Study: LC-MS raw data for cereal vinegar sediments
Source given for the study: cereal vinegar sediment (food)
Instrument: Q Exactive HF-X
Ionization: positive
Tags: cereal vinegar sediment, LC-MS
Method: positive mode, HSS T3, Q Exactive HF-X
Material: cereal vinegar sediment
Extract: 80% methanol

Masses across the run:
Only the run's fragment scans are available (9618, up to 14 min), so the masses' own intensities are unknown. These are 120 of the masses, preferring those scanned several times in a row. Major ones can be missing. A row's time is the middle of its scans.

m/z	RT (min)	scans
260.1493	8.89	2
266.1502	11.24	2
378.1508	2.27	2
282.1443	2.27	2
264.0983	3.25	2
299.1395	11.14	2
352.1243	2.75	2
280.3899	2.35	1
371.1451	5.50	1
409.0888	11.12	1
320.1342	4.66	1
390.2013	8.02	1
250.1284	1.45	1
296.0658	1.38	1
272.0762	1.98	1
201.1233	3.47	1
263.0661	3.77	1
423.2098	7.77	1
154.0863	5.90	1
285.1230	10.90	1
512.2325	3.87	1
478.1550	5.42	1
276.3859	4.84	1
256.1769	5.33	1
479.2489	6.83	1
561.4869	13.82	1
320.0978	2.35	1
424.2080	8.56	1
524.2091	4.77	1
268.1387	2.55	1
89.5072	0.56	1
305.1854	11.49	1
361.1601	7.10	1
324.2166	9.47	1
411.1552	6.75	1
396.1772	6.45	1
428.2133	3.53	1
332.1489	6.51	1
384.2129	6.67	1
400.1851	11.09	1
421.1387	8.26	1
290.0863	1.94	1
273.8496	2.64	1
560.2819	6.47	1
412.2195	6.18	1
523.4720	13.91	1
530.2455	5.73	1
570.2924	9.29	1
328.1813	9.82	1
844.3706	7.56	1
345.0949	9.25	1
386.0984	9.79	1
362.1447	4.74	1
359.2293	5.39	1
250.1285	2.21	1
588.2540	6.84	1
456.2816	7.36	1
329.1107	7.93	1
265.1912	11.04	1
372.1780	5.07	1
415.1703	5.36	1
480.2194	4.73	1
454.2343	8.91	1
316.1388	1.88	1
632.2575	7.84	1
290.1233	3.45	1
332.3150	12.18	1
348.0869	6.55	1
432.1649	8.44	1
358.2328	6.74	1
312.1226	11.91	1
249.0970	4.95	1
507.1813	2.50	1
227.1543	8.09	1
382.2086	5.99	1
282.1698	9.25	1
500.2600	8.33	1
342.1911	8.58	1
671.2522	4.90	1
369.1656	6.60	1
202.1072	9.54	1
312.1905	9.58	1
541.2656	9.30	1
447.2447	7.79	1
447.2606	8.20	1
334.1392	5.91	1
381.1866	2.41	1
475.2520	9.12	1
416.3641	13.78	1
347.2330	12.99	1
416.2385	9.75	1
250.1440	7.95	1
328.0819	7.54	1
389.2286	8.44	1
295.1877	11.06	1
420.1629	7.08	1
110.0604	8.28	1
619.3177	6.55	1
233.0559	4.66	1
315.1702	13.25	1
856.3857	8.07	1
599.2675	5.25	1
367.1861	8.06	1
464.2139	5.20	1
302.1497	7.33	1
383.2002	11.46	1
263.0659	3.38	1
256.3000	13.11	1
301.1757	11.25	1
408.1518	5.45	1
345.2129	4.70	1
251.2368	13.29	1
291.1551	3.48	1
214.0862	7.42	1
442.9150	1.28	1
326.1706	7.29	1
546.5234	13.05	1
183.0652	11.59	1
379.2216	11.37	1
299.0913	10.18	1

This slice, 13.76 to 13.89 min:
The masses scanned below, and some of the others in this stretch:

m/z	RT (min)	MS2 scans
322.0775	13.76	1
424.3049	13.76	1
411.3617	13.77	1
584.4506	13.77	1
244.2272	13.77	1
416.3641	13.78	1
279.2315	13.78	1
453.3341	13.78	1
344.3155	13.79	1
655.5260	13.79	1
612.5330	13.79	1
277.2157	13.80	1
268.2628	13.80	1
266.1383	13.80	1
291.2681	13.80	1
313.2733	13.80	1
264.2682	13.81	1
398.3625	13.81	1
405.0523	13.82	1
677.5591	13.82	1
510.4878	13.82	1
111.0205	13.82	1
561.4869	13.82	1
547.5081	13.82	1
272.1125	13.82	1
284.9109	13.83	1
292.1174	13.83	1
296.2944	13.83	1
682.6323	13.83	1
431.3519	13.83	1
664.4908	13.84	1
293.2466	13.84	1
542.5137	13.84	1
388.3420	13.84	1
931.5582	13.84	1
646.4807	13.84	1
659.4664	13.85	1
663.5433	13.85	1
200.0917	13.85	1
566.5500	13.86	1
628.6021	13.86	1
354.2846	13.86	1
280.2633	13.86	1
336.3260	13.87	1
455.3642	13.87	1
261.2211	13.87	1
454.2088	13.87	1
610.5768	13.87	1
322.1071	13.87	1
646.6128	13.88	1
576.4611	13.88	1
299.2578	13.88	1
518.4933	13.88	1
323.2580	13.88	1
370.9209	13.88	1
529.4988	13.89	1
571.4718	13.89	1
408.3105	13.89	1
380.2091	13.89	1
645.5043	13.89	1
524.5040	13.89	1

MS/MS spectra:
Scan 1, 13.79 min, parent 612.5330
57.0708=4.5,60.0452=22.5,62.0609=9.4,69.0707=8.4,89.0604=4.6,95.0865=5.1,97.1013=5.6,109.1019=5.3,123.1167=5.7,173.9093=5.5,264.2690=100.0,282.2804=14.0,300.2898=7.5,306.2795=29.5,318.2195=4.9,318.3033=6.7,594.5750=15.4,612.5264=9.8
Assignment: Tentatively the lipid Cer 38:3;O2 (C38H71NO3, [M+Na]+). This ion alone may not settle the call. (p = 0.69).
Annotated peaks:
- 306.2795: C20H36NO+
- 282.2804: C18H36NO+
- 264.2690: C18H34N+
- 123.1167: C9H15+
- 109.1019: C8H13+
- 97.1013: C7H13+
- 95.0865: C7H11+
- 69.0707: C5H9+
- 62.0609: C2H8NO+
- 60.0452: C2H6NO+
- 57.0708: C4H9+

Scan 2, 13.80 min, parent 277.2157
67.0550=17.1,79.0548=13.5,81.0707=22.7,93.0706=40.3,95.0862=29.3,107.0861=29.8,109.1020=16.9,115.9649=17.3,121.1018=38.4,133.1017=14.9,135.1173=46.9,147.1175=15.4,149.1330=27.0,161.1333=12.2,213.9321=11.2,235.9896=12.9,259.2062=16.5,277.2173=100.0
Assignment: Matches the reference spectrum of FA 18:3;O: C18H30O3, ion [M+H-H2O]+. Only the carbons, unsaturation and extra oxygens of the chain are known.
Annotated peaks:
- 277.2173: C18H29O2+ precursor
- 259.2062: C18H27O+ (loss of H2O)
- 161.1333: C12H17+
- 149.1330: C11H17+
- 147.1175: C11H15+
- 135.1173: C10H15+
- 133.1017: C10H13+
- 121.1018: C9H13+
- 109.1020: C8H13+
- 107.0861: C8H11+
- 95.0862: C7H11+
- 93.0706: C7H9+
- 81.0707: C6H9+
- 79.0548: C6H7+
- 67.0550: C5H7+

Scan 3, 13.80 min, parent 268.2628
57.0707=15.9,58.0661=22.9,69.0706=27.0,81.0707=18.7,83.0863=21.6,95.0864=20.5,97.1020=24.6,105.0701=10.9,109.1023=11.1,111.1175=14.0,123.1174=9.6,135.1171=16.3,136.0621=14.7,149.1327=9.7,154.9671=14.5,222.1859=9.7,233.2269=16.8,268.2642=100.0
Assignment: Ion formula C17H34NO+; adduct and structure open. (p = 0.98).
Annotated peaks:
- 268.2642: C17H34NO+ precursor
- 233.2269: C17H29+ (loss of H2O + NH3)
- 135.1171: C10H15+
- 123.1174: C9H15+
- 111.1175: C8H15+
- 109.1023: C8H13+
- 105.0701: C8H9+
- 97.1020: C7H13+
- 95.0864: C7H11+
- 83.0863: C6H11+
- 81.0707: C6H9+
- 69.0706: C5H9+
- 58.0661: C3H8N+
- 57.0707: C4H9+

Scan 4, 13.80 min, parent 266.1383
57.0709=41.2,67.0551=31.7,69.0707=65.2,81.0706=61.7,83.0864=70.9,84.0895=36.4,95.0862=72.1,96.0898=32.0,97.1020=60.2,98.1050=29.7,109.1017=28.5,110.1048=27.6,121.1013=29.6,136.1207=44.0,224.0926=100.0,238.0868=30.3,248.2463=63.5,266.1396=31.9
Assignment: Best ion formula, uncertain: C14H20NO4+. (p = 0.72).
Annotated peaks:
- 266.1396: C14H20NO4+ precursor
- 224.0926: C11H14NO4+ (loss of C3H6)
- 121.1013: C9H13+
- 109.1017: C8H13+
- 97.1020: C7H13+
- 95.0862: C7H11+
- 83.0864: C6H11+
- 81.0706: C6H9+
- 69.0707: C5H9+
- 67.0551: C5H7+
- 57.0709: C4H9+

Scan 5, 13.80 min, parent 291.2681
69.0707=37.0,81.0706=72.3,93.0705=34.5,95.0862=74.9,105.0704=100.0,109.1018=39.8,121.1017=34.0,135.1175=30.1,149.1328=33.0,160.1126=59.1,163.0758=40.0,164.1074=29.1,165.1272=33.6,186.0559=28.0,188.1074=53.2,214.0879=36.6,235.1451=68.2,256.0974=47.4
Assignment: Ion formula C20H35O+; adduct and structure open. (p = 1.00).
Annotated peaks:
- 165.1272: C11H17O+
- 149.1328: C11H17+
- 135.1175: C10H15+
- 121.1017: C9H13+
- 109.1018: C8H13+
- 105.0704: C8H9+
- 95.0862: C7H11+
- 93.0705: C7H9+
- 81.0706: C6H9+
- 69.0707: C5H9+

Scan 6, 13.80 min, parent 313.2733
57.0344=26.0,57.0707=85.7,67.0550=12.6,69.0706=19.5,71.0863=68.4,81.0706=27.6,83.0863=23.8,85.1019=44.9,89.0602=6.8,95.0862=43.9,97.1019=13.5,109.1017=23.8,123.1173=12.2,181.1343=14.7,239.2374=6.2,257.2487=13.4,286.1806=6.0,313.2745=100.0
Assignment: Ion formula C19H37O3+; adduct and structure open. (p = 1.00).
Annotated peaks:
- 313.2745: C19H37O3+ precursor
- 257.2487: C16H33O2+ (loss of C3H4O)
- 239.2374: C16H31O+ (loss of C3H6O2)
- 123.1173: C9H15+
- 109.1017: C8H13+
- 97.1019: C7H13+
- 95.0862: C7H11+
- 85.1019: C6H13+
- 83.0863: C6H11+
- 81.0706: C6H9+
- 71.0863: C5H11+
- 69.0706: C5H9+
- 67.0550: C5H7+
- 57.0707: C4H9+
- 57.0344: C3H5O+

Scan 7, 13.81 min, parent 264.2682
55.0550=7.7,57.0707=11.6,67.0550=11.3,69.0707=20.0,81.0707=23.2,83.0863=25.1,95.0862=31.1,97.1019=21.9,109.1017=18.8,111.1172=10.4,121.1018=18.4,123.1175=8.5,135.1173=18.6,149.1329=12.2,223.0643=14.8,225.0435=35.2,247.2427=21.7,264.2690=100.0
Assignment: Ion formula C18H34N+; adduct and structure open. May be an in-source fragment. (p = 1.00).
Annotated peaks:
- 264.2690: C18H34N+ precursor
- 247.2427: C18H31+ (loss of NH3)
- 149.1329: C11H17+
- 135.1173: C10H15+
- 123.1175: C9H15+
- 121.1018: C9H13+
- 111.1172: C8H15+
- 109.1017: C8H13+
- 97.1019: C7H13+
- 95.0862: C7H11+
- 83.0863: C6H11+
- 81.0707: C6H9+
- 69.0707: C5H9+
- 67.0550: C5H7+
- 57.0707: C4H9+
- 55.0550: C4H7+

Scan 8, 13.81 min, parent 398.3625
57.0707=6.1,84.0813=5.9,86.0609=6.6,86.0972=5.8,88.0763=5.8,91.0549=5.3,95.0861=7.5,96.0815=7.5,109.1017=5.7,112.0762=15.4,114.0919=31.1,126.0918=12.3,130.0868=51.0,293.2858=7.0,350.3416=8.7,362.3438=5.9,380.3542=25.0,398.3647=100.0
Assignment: Ion formula C24H48NO3+; adduct and structure open. (p = 0.99).
Annotated peaks:
- 398.3647: C24H48NO3+ precursor
- 380.3542: C24H46NO2+ (loss of H2O)
- 362.3438: C24H44NO+ (loss of 2 H2O)
- 293.2858: C20H37O+
- 130.0868: C6H12NO2+
- 126.0918: C7H12NO+
- 114.0919: C6H12NO+
- 112.0762: C6H10NO+
- 109.1017: C8H13+
- 96.0815: C6H10N+
- 95.0861: C7H11+
- 91.0549: C7H7+
- 88.0763: C4H10NO+
- 86.0972: C5H12N+
- 86.0609: C4H8NO+
- 84.0813: C5H10N+
- 57.0707: C4H9+

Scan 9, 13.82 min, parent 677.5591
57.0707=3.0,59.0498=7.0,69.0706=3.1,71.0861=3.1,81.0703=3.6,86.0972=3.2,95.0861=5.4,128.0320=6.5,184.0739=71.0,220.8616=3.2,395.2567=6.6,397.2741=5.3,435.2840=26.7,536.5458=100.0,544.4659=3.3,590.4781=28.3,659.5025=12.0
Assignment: Ion formula C37H78N2O6P+; adduct and structure open. (p = 1.00).
Annotated peaks:
- 397.2741: C19H42O6P+
- 395.2567: C19H40O6P+
- 184.0739: C5H15NO4P+
- 95.0861: C7H11+
- 59.0498: C3H7O+

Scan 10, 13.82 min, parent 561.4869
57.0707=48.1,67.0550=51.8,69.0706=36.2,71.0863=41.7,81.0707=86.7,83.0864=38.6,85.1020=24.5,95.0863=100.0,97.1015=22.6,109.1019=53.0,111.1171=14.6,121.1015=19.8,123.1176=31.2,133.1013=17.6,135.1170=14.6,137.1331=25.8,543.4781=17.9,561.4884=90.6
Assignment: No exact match. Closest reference: DG 34:1 ([M+H-H2O]+ 577.5190), shifted by -16.0313 (-CH4). That gives C36H65O4+. The formula is firmer than the structure.
Annotated peaks:
- 561.4884: C36H65O4+ precursor
- 137.1331: C10H17+
- 135.1170: C10H15+
- 133.1013: C10H13+
- 123.1176: C9H15+
- 121.1015: C9H13+
- 111.1171: C8H15+
- 109.1019: C8H13+
- 97.1015: C7H13+
- 95.0863: C7H11+
- 85.1020: C6H13+
- 83.0864: C6H11+
- 81.0707: C6H9+
- 71.0863: C5H11+
- 69.0706: C5H9+
- 67.0550: C5H7+
- 57.0707: C4H9+

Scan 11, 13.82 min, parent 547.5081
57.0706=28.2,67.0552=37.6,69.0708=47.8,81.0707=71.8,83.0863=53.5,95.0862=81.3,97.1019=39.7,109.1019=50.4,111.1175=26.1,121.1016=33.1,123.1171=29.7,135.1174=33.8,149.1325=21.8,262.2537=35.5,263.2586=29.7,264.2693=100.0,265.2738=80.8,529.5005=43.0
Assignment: Best ion formula, uncertain: C36H67O3+. This ion alone may not settle the call. (p = 0.60).
Annotated peaks:
- 529.5005: C36H65O2+ (loss of H2O)
- 149.1325: C11H17+
- 135.1174: C10H15+
- 123.1171: C9H15+
- 121.1016: C9H13+
- 111.1175: C8H15+
- 109.1019: C8H13+
- 97.1019: C7H13+
- 95.0862: C7H11+
- 83.0863: C6H11+
- 81.0707: C6H9+
- 69.0708: C5H9+
- 67.0552: C5H7+
- 57.0706: C4H9+

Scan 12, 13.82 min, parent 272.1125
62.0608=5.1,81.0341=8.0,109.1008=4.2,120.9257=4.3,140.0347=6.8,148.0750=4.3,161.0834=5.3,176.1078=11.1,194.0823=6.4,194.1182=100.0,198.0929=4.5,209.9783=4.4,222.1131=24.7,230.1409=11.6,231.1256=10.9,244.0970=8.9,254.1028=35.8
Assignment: Best ion formula, uncertain: C12H18NO6+. (p = 0.76).
Annotated peaks:
- 254.1028: C12H16NO5+ (loss of H2O)
- 194.1182: C11H16NO2+ (loss of CH2O4)
- 194.0823: C10H12NO3+ (loss of C2H6O3)
- 176.1078: C11H14NO+ (loss of CH4O5)
- 140.0347: C6H6NO3+
- 109.1008: C8H13+
- 81.0341: C5H5O+
- 62.0608: C2H8NO+

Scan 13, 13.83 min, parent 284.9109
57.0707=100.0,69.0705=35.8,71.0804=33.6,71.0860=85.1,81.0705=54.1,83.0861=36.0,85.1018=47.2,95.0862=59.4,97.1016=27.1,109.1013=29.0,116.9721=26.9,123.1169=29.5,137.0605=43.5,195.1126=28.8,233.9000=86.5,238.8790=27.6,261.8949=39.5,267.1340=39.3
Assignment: Small ions: 83.0861 C6H11+, 81.0705 C6H9+, 71.0860 C5H11+, 69.0705 C5H9+, 57.0707 C4H9+.

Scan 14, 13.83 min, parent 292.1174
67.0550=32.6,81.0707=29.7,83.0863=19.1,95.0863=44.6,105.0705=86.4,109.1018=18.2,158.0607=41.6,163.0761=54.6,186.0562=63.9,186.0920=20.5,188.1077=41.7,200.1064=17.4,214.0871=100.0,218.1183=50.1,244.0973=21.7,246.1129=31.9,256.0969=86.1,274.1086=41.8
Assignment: Ion C15H18NO5+, likely [M+H]+ of C15H17NO5; structure open. (p = 0.82).
Annotated peaks:
- 274.1086: C15H16NO4+ (loss of H2O)
- 246.1129: C14H16NO3+ (loss of CH2O2)
- 244.0973: C14H14NO3+ (loss of CH4O2)
- 218.1183: C13H16NO2+ (loss of C2H2O3)
- 214.0871: C13H12NO2+ (loss of C2H6O3)
- 188.1077: C12H14NO+
- 186.0920: C12H12NO+
- 186.0562: C11H8NO2+
- 163.0761: C10H11O2+
- 158.0607: C10H8NO+
- 109.1018: C8H13+
- 105.0705: C8H9+
- 95.0863: C7H11+
- 83.0863: C6H11+
- 81.0707: C6H9+
- 67.0550: C5H7+

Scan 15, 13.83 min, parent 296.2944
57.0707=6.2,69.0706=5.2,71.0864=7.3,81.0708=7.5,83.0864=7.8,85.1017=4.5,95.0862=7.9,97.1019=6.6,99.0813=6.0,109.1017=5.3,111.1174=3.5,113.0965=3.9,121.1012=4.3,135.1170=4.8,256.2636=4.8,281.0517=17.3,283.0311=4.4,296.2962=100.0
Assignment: Best ion formula, uncertain: C19H38NO+. The call may need more than this one scan. (p = 0.68).
Annotated peaks:
- 296.2962: C19H38NO+ precursor
- 135.1170: C10H15+
- 121.1012: C9H13+
- 113.0965: C7H13O+
- 111.1174: C8H15+
- 109.1017: C8H13+
- 99.0813: C6H11O+
- 97.1019: C7H13+
- 95.0862: C7H11+
- 85.1017: C6H13+
- 83.0864: C6H11+
- 81.0708: C6H9+
- 71.0864: C5H11+
- 69.0706: C5H9+
- 57.0707: C4H9+

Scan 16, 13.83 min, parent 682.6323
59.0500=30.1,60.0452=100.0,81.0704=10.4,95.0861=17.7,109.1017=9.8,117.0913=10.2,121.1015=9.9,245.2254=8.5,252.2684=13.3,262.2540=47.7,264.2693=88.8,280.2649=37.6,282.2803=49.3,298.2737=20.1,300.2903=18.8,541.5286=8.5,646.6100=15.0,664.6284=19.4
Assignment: Ion C42H84NO5+, likely [M+H]+ of C42H83NO5; structure open. (p = 0.96). Likely class: Sphingolipids.
Annotated peaks:
- 664.6284: C42H82NO4+ (loss of H2O)
- 300.2903: C18H38NO2+
- 282.2803: C18H36NO+
- 280.2649: C18H34NO+
- 264.2693: C18H34N+
- 262.2540: C18H32N+
- 121.1015: C9H13+
- 117.0913: C6H13O2+
- 109.1017: C8H13+
- 95.0861: C7H11+
- 81.0704: C6H9+
- 60.0452: C2H6NO+
- 59.0500: C3H7O+

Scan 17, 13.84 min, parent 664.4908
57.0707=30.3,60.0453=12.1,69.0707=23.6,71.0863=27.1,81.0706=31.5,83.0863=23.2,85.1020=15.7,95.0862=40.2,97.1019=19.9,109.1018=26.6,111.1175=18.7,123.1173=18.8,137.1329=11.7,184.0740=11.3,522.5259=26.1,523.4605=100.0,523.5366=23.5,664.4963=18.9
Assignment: Likely the lipid PE 30:0 (C35H70NO8P, [M+H]+). This scan alone may not settle the call. (p = 0.73).
Annotated peaks:
- 664.4963: C35H71NO8P+ precursor
- 522.5259: C34H68NO2+
- 184.0740: C5H15NO4P+
- 137.1329: C10H17+
- 123.1173: C9H15+
- 111.1175: C8H15+
- 109.1018: C8H13+
- 97.1019: C7H13+
- 95.0862: C7H11+
- 85.1020: C6H13+
- 83.0863: C6H11+
- 81.0706: C6H9+
- 71.0863: C5H11+
- 69.0707: C5H9+
- 60.0453: C2H6NO+
- 57.0707: C4H9+

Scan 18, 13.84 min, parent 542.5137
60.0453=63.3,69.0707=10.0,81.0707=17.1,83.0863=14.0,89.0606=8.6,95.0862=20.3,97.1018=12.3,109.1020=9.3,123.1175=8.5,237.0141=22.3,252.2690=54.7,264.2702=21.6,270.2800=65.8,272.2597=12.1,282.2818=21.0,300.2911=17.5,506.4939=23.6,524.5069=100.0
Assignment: Ion C33H68NO4+, likely [M+H]+ of C33H67NO4; structure open. (p = 0.94). Likely class: Sphingolipids.
Annotated peaks:
- 524.5069: C33H66NO3+ (loss of H2O)
- 506.4939: C33H64NO2+ (loss of 2 H2O)
- 300.2911: C18H38NO2+
- 272.2597: C16H34NO2+
- 270.2800: C17H36NO+
- 264.2702: C18H34N+
- 252.2690: C17H34N+
- 123.1175: C9H15+
- 109.1020: C8H13+
- 97.1018: C7H13+
- 95.0862: C7H11+
- 83.0863: C6H11+
- 81.0707: C6H9+
- 69.0707: C5H9+
- 60.0453: C2H6NO+

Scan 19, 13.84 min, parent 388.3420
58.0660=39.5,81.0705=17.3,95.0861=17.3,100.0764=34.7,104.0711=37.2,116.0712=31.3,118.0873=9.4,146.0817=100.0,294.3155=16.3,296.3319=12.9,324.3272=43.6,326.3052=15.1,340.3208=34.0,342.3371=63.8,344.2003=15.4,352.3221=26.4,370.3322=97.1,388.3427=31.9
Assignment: Ion C22H46NO4+, likely [M+H]+ of C22H45NO4; structure open. (p = 0.99). Likely class: Carboxylic acids and derivatives.
Annotated peaks:
- 388.3427: C22H46NO4+ precursor
- 370.3322: C22H44NO3+ (loss of H2O)
- 352.3221: C22H42NO2+ (loss of 2 H2O)
- 342.3371: C21H44NO2+ (loss of CH2O2)
- 324.3272: C21H42NO+ (loss of CH2O2 + H2O)
- 296.3319: C20H42N+ (loss of C2H4O4)
- 146.0817: C6H12NO3+
- 118.0873: C5H12NO2+
- 116.0712: C5H10NO2+
- 104.0711: C4H10NO2+
- 100.0764: C5H10NO+
- 95.0861: C7H11+
- 81.0705: C6H9+
- 58.0660: C3H8N+

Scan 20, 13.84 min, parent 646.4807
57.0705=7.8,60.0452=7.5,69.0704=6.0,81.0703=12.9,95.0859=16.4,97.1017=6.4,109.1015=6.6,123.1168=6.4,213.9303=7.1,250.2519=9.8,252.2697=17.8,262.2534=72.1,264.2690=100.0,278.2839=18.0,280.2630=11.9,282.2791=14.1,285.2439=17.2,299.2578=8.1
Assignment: Elutes with scan 17, and the two masses fit one molecule, C35H70NO8P, as [M+H]+ there and [M+H-H2O]+ here. That would make the ion C35H69NO7P+.
Annotated peaks:
- 285.2439: C17H33O3+
- 264.2690: C18H34N+
- 262.2534: C18H32N+
- 252.2697: C17H34N+
- 123.1168: C9H15+
- 109.1015: C8H13+
- 97.1017: C7H13+
- 95.0859: C7H11+
- 81.0703: C6H9+
- 69.0704: C5H9+
- 60.0452: C2H6NO+
- 57.0705: C4H9+

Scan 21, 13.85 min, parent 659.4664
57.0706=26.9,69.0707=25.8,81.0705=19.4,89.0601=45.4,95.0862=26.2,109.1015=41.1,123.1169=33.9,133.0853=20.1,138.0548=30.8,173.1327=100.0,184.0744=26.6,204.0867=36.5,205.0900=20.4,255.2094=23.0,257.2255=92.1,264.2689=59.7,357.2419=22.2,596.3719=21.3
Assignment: Small ions: 173.1327 C13H17+, 123.1169 C9H15+, 109.1015 C8H13+, 95.0862 C7H11+, 89.0601 C4H9O2+, 81.0705 C6H9+, 69.0707 C5H9+, 57.0706 C4H9+. Possible markers: 89.0601 (polyethylene glycol unit).

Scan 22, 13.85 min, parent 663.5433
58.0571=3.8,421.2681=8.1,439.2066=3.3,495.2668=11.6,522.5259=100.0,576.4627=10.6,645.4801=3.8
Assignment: Lipid PE-Cer 34:0;O2 (C36H75N2O6P, [M+H]+); chains and positions are not fixed. (p = 0.91).
Annotated peaks:
- 522.5259: C34H68NO2+

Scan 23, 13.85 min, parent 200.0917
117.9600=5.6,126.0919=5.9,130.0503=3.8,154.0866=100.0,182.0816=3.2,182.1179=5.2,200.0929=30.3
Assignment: Ion formula C9H14NO4+; adduct and structure open. (p = 1.00).
Annotated peaks:
- 200.0929: C9H14NO4+ precursor
- 154.0866: C8H12NO2+ (loss of CH2O2)
- 126.0919: C7H12NO+ (loss of C2H2O3)

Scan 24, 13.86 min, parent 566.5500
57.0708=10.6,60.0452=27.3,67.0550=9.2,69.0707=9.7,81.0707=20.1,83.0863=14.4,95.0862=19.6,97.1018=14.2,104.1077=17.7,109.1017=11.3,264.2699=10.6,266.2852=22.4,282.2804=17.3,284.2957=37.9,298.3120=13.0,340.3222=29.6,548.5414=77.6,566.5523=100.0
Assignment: Likely the lipid Cer 36:1;O2 (C36H71NO3, [M+H]+). (p = 0.78).
Annotated peaks:
- 566.5523: C36H72NO3+ precursor
- 548.5414: C36H70NO2+ (loss of H2O)
- 340.3222: C21H42NO2+
- 298.3120: C19H40NO+
- 284.2957: C18H38NO+
- 282.2804: C18H36NO+
- 266.2852: C18H36N+
- 264.2699: C18H34N+
- 109.1017: C8H13+
- 104.1077: C5H14NO+
- 97.1018: C7H13+
- 95.0862: C7H11+
- 83.0863: C6H11+
- 81.0707: C6H9+
- 69.0707: C5H9+
- 67.0550: C5H7+
- 60.0452: C2H6NO+
- 57.0708: C4H9+

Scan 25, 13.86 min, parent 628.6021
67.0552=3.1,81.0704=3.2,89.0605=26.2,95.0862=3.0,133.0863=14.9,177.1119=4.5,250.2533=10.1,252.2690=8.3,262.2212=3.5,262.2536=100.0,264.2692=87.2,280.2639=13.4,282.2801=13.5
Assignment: Level 3: Cer 42:3;O2 | C42H79NO3 | [M+H-H2O]+.
Annotated peaks:
- 282.2801: C18H36NO+
- 280.2639: C18H34NO+
- 264.2692: C18H34N+
- 262.2536: C18H32N+
- 252.2690: C17H34N+
- 250.2533: C17H32N+

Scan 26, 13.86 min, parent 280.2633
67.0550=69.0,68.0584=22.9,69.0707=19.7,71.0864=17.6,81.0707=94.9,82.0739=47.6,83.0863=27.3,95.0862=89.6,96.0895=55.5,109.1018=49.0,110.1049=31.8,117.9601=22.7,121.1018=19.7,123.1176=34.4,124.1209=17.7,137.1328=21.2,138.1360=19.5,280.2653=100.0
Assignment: Ion formula C18H34NO+; adduct and structure open. (p = 0.95).
Annotated peaks:
- 280.2653: C18H34NO+ precursor
- 137.1328: C10H17+
- 123.1176: C9H15+
- 121.1018: C9H13+
- 109.1018: C8H13+
- 95.0862: C7H11+
- 83.0863: C6H11+
- 81.0707: C6H9+
- 71.0864: C5H11+
- 69.0707: C5H9+
- 67.0550: C5H7+

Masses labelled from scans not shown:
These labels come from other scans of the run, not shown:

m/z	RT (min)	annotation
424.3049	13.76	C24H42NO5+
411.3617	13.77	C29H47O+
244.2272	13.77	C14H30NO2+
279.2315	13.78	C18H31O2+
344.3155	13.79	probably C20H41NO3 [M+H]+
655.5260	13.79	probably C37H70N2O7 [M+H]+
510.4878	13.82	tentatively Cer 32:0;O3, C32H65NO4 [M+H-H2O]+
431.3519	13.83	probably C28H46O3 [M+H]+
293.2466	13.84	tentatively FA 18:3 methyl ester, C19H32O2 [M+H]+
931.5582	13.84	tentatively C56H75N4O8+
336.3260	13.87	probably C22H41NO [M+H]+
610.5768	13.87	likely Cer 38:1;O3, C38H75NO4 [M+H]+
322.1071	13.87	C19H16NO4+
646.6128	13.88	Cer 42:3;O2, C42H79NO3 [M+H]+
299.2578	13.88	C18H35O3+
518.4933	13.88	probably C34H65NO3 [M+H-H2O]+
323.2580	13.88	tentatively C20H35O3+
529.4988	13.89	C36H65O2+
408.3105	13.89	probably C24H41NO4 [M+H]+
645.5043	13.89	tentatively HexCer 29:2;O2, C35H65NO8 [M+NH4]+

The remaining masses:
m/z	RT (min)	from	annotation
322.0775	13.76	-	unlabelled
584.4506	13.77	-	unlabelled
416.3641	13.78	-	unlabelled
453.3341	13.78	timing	probably [M+Na]+ of the molecule that gives 431.3519 (C28H46O3)
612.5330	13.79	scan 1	tentatively Cer 38:3;O2, C38H71NO3 [M+Na]+
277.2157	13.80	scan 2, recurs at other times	putatively FA 18:3;O, C18H30O3 [M+H-H2O]+ (perhaps background, or a peak's tail)
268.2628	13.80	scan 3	C17H34NO+
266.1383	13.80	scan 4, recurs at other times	tentatively C14H20NO4+ (perhaps background, or a peak's tail)
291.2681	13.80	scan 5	C20H35O+
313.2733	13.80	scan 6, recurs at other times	C19H37O3+ (perhaps background, or a peak's tail)
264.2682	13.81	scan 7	C18H34N+
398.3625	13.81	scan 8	C24H48NO3+
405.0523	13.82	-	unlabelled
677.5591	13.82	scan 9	C37H78N2O6P+
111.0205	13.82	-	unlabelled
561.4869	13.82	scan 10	C36H65O4+
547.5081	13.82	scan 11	tentatively C36H67O3+
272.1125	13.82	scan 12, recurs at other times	tentatively C12H18NO6+ (perhaps background, or a peak's tail)
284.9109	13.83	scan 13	unlabelled
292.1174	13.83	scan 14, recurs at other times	probably C15H17NO5 [M+H]+ (perhaps background, or a peak's tail)
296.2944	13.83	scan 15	tentatively C19H38NO+
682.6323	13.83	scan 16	probably C42H83NO5 [M+H]+
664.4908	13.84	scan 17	likely PE 30:0, C35H70NO8P [M+H]+
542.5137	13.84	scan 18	probably C33H67NO4 [M+H]+
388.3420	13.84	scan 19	probably C22H45NO4 [M+H]+
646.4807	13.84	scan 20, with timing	probably [M+H-H2O]+ of the molecule that gives 664.4908 (likely PE 30:0)
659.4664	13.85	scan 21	unlabelled
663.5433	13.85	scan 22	PE-Cer 34:0;O2, C36H75N2O6P [M+H]+
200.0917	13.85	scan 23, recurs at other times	C9H14NO4+ (perhaps background, or a peak's tail)
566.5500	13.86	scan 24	likely Cer 36:1;O2, C36H71NO3 [M+H]+
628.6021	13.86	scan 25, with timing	probably [M+H-H2O]+ of the molecule that gives 646.6128 (Cer 42:3;O2)
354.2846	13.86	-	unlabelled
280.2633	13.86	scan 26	C18H34NO+
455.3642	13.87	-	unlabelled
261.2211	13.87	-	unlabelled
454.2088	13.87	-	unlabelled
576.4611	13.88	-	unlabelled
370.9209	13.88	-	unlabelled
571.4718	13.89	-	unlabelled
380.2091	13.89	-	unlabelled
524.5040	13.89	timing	probably [M+H-H2O]+ of the molecule that gives 542.5137 (C33H67NO4)

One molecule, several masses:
- At 13.83 min, 2 masses probably come from one molecule, C28H46O3: 431.3519 [M+H]+ and 453.3341 [M+Na]+.
- At 13.84 min, 2 masses probably come from one molecule, likely PE 30:0 (C35H70NO8P): 664.4908 [M+H]+ and 646.4807 [M+H-H2O]+.
- At 13.84 min, 2 masses probably come from one molecule, C33H67NO4: 542.5137 [M+H]+ and 524.5040 [M+H-H2O]+.
- At 13.88 min, 2 masses probably come from one molecule, Cer 42:3;O2 (C42H79NO3): 646.6128 [M+H]+ and 628.6021 [M+H-H2O]+.